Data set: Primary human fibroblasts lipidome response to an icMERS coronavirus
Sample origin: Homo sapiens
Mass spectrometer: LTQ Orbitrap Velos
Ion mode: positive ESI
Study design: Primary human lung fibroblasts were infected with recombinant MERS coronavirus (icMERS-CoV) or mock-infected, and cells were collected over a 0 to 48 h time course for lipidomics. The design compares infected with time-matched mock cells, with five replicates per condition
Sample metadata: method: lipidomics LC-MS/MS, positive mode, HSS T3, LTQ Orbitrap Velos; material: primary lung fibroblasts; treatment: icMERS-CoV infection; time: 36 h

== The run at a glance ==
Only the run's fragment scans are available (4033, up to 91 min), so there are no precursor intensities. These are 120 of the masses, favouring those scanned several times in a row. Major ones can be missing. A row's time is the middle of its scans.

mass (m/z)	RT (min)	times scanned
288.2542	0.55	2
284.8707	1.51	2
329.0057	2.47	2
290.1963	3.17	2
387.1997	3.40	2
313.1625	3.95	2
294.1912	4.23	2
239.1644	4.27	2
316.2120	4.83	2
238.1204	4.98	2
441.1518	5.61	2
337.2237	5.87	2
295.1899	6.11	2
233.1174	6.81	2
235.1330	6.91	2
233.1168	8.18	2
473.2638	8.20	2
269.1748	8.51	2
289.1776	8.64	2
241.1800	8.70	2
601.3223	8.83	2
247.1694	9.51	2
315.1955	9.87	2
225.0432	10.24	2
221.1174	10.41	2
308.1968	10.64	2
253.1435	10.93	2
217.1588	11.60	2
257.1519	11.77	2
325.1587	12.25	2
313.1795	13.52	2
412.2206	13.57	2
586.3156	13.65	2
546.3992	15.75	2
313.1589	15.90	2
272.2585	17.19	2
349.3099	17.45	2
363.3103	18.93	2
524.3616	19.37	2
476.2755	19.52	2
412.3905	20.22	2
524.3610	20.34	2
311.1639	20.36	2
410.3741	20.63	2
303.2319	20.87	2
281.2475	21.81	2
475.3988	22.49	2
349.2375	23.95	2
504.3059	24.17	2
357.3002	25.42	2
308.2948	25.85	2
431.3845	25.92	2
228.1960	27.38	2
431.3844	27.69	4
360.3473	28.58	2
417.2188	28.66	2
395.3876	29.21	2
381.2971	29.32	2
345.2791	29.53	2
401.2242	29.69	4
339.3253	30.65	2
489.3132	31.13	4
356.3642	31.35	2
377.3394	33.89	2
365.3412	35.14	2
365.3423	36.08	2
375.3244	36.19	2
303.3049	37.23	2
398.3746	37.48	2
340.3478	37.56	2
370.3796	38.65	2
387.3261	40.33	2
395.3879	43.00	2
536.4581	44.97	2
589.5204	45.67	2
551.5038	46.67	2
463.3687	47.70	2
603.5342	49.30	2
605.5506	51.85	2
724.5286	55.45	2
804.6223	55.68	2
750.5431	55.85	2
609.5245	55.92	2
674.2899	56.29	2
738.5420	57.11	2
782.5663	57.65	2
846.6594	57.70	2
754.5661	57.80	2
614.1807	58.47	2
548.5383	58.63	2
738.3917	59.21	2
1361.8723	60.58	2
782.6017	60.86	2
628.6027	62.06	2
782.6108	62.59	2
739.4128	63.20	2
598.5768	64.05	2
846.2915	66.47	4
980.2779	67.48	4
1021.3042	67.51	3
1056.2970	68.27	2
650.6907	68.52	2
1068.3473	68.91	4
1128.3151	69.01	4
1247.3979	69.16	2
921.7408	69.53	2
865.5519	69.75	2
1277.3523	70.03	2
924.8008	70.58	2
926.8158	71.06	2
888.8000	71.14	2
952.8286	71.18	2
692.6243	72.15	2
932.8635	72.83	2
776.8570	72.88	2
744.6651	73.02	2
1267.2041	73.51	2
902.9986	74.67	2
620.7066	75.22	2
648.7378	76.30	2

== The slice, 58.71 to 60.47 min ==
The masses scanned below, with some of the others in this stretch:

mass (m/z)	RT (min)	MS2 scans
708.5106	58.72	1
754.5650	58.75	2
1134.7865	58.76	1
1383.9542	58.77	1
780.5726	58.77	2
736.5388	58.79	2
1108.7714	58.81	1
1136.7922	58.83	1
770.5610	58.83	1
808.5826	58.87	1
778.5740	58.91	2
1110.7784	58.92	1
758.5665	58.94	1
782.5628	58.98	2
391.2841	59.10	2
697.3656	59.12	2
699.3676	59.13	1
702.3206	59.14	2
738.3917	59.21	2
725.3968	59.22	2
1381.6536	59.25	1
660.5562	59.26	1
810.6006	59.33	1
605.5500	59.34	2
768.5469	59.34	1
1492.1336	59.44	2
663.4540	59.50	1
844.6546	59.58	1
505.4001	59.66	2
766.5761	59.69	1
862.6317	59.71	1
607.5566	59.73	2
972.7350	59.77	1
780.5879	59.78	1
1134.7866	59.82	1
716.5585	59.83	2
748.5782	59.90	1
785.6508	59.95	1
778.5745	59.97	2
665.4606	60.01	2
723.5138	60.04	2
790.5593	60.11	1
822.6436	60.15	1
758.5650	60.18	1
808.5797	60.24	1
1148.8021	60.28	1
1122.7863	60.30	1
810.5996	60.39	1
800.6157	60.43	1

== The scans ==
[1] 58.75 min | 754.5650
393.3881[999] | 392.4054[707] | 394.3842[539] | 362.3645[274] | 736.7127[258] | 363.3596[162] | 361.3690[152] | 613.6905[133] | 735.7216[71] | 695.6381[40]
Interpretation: Best ion formula, uncertain: C43H79NO7P+. The selected precursor is its M+2 isotope peak.

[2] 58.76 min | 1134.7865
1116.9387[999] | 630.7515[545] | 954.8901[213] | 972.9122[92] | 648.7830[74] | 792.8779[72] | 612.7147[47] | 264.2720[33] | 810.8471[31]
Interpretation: Best ion formula, uncertain: C60H112NO18+. This scan alone may not settle the call. Some main peaks are unassigned, so the spectrum may be mixed.

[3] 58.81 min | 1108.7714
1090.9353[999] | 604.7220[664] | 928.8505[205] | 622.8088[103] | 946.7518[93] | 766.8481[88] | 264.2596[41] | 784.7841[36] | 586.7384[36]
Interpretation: Best ion formula, uncertain: C58H110NO18+. This scan alone may not settle the call. Some main peaks are unassigned, so the spectrum may be mixed.

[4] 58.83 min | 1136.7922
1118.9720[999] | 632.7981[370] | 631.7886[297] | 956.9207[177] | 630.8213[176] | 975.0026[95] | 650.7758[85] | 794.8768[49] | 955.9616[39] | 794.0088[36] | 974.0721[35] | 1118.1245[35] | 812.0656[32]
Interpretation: Best ion formula, uncertain: C60H112NO18+. The selected precursor is its M+2 isotope peak.

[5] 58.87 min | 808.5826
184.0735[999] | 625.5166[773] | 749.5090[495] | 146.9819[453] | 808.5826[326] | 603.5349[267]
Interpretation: Best ion formula, uncertain: C44H84NNaO8P+. Estimated probability 0.75. Likely class: Glycerophospholipids. This scan alone may not settle the call.
Annotated peaks:
- m/z 808.5826 C44H84NNaO8P+ (precursor)
- m/z 749.5090 C41H75NaO8P+ (C3H9N lost)
- m/z 603.5349 C39H71O4+
- m/z 146.9819 C2H5NaO4P+

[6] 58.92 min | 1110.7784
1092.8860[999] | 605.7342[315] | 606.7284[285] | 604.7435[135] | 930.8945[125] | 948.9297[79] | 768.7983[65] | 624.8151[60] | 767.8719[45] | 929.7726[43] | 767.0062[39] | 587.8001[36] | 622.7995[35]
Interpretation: Best ion formula, uncertain: C58H110NO18+. The selected precursor is its M+2 isotope peak.

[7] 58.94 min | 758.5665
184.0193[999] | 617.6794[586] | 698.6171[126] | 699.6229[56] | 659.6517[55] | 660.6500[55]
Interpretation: Best ion formula, uncertain: C42H81NO8P+. This scan alone may not settle the call. Some main peaks are unassigned, so the spectrum may be mixed.

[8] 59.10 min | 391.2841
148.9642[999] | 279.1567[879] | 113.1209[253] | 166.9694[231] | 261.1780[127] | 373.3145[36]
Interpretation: Best ion formula, uncertain: C24H39O4+. Some main peaks are unassigned, so the spectrum may be mixed.

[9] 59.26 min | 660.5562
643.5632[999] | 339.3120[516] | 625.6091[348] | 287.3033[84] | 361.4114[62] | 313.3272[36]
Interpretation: Best ion formula, uncertain: C41H74NO5+. This scan alone may not settle the call. Some main peaks are unassigned, so the spectrum may be mixed.

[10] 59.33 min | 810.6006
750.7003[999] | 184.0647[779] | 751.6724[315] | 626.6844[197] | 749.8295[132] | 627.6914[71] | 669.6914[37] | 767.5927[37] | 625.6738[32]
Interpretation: Composition C46H85NO8P+; not identified further. Some main peaks are unassigned, so the spectrum may be mixed.

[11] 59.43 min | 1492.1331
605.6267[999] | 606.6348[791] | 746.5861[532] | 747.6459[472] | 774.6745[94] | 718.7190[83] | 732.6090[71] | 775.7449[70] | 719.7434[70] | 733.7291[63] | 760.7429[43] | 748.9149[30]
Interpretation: Best ion formula, uncertain: C82H161N2O16P2+. This ion alone may not settle the call. Some main peaks are unassigned, so the spectrum may be mixed.

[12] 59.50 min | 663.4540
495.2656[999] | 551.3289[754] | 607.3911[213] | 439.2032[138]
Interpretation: [M+H]+ of C42H63O4P, probably Tris(2,4-di-tert-butylphenyl)phosphate, CC(C)(C)c1ccc(OP(=O)(Oc2ccc(C(C)(C)C)cc2C(C)(C)C)Oc2ccc(C(C)(C)C)cc2C(C)(C)C)c(C(C)(C)C)c1. Estimated probability 0.80. Likely class: Organic phosphoric acids and derivatives.
Candidates for C42H63O4P [M+H]+, with the chance of each:
- Tris(2,4-di-tert-butylphenyl)phosphate, CC(C)(C)c1ccc(OP(=O)(Oc2ccc(C(C)(C)C)cc2C(C)(C)C)Oc2ccc(C(C)(C)C)cc2C(C)(C)C)c(C(C)(C)C)c1 (0.80)
- tris(3,5-ditert-butylphenyl) phosphate, CC(C)(C)c1cc(OP(=O)(Oc2cc(C(C)(C)C)cc(C(C)(C)C)c2)Oc2cc(C(C)(C)C)cc(C(C)(C)C)c2)cc(C(C)(C)C)c1 (0.04)
- other (0.16)
Annotated peaks:
- m/z 607.3911 C38H56O4P+ (C4H8 lost)
- m/z 551.3289 C34H48O4P+
- m/z 495.2656 C30H40O4P+
- m/z 439.2032 C26H32O4P+

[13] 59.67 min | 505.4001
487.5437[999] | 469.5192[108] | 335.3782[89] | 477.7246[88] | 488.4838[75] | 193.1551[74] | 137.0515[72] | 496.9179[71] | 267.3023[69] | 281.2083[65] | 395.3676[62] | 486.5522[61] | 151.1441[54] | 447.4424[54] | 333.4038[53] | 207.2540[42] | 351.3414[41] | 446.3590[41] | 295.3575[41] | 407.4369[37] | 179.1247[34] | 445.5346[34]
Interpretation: Best ion formula, uncertain: C30H53N2O4+. This scan alone may not settle the call. Some main peaks are unassigned, so the spectrum may be mixed.

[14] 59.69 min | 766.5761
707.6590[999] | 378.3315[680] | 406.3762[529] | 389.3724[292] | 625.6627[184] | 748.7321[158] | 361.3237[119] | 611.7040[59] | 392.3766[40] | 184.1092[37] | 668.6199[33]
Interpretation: Best ion formula, uncertain: C44H81NO7P+. This scan alone may not settle the call. Some main peaks are unassigned, so the spectrum may be mixed.

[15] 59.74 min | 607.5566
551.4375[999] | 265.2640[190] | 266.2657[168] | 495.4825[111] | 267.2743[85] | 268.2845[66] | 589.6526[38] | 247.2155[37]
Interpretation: Best ion formula, uncertain: C39H73O4+. The selected precursor is its M+2 isotope peak.

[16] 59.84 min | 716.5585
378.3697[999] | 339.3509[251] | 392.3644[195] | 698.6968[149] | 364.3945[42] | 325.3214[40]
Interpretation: Composition C40H79NO7P+; not identified further. This scan alone may not settle the call.

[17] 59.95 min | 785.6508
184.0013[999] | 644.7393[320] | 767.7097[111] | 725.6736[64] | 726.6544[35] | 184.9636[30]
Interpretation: Probably SM 40:2;O2, C45H89N2O6P, as [M+H]+. Estimated probability 0.81.
Annotated peaks:
- m/z 184.0013 C3H7NO6P+

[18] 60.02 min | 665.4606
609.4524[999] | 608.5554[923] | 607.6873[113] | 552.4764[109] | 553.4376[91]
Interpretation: Best ion formula, uncertain: C42H64O4P+. The selected precursor is its M+2 isotope peak.

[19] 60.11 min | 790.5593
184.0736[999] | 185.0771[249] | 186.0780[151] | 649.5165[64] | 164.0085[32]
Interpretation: Tentatively the lipid PS 36:1 (C42H80NO10P, [M+H]+). This spectrum alone may not be enough to confirm it. Estimated probability 0.57.
Annotated peaks:
- m/z 649.5165 C36H74O7P+
- m/z 184.0736 C5H15NO4P+

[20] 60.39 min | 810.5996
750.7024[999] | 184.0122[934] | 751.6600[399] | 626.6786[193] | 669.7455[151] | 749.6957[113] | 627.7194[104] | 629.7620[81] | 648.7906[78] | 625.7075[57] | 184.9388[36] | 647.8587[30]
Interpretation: Best ion formula, uncertain: C46H85NO8P+. Some main peaks are unassigned, so the spectrum may be mixed.

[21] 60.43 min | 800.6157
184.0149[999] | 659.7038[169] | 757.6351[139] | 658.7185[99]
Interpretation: Best ion formula, uncertain: C45H87NO8P+. Estimated probability 0.71. Likely class: Glycerophospholipids.
Annotated peaks:
- m/z 184.0149 C7H7NO3P+

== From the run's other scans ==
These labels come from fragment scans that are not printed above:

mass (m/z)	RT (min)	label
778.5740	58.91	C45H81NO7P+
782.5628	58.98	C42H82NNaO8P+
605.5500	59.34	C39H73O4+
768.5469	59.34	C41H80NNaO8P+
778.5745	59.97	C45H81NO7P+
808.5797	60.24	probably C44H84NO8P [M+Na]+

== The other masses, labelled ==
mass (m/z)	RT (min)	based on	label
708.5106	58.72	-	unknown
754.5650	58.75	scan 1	perhaps an isotope peak of C43H79NO7P+
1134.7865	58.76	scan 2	tentatively C60H112NO18+ (the spectrum may be mixed)
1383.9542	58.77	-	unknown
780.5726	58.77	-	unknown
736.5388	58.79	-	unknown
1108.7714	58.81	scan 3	tentatively C58H110NO18+ (the spectrum may be mixed)
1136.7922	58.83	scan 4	perhaps an isotope peak of C60H112NO18+
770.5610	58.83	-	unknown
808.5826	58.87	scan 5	tentatively C44H84NNaO8P+
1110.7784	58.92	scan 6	perhaps an isotope peak of C58H110NO18+
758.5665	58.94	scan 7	tentatively C42H81NO8P+ (the spectrum may be mixed)
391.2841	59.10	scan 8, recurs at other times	tentatively C24H39O4+ (the spectrum may be mixed) (perhaps background, or a peak's tail)
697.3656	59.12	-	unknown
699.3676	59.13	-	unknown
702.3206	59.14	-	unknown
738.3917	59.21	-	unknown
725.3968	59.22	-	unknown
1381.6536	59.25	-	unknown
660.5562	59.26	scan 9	tentatively C41H74NO5+ (the spectrum may be mixed)
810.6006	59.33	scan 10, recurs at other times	probably C46H85NO8P+ (the spectrum may be mixed) (perhaps background, or a peak's tail)
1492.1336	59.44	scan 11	tentatively C82H161N2O16P2+ (the spectrum may be mixed)
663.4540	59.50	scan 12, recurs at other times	likely Tris(2,4-di-tert-butylphenyl)phosphate, C42H63O4P [M+H]+, usually a lab contaminant (perhaps background, or a peak's tail)
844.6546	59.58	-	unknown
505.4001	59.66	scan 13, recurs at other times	tentatively C30H53N2O4+ (the spectrum may be mixed) (perhaps background, or a peak's tail)
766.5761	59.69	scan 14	tentatively C44H81NO7P+ (the spectrum may be mixed)
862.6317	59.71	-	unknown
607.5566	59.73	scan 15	perhaps an isotope peak of C39H73O4+
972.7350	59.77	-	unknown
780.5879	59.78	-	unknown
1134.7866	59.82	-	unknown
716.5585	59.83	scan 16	probably C40H79NO7P+
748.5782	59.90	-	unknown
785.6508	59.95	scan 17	likely SM 40:2;O2, C45H89N2O6P [M+H]+
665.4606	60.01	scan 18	perhaps an isotope peak of C42H64O4P+
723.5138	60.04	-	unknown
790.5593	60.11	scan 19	tentatively PS 36:1, C42H80NO10P [M+H]+
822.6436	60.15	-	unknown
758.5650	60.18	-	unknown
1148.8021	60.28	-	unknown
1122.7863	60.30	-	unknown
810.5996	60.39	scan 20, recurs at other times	tentatively C46H85NO8P+ (the spectrum may be mixed) (perhaps background, or a peak's tail)
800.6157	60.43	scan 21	tentatively C45H87NO8P+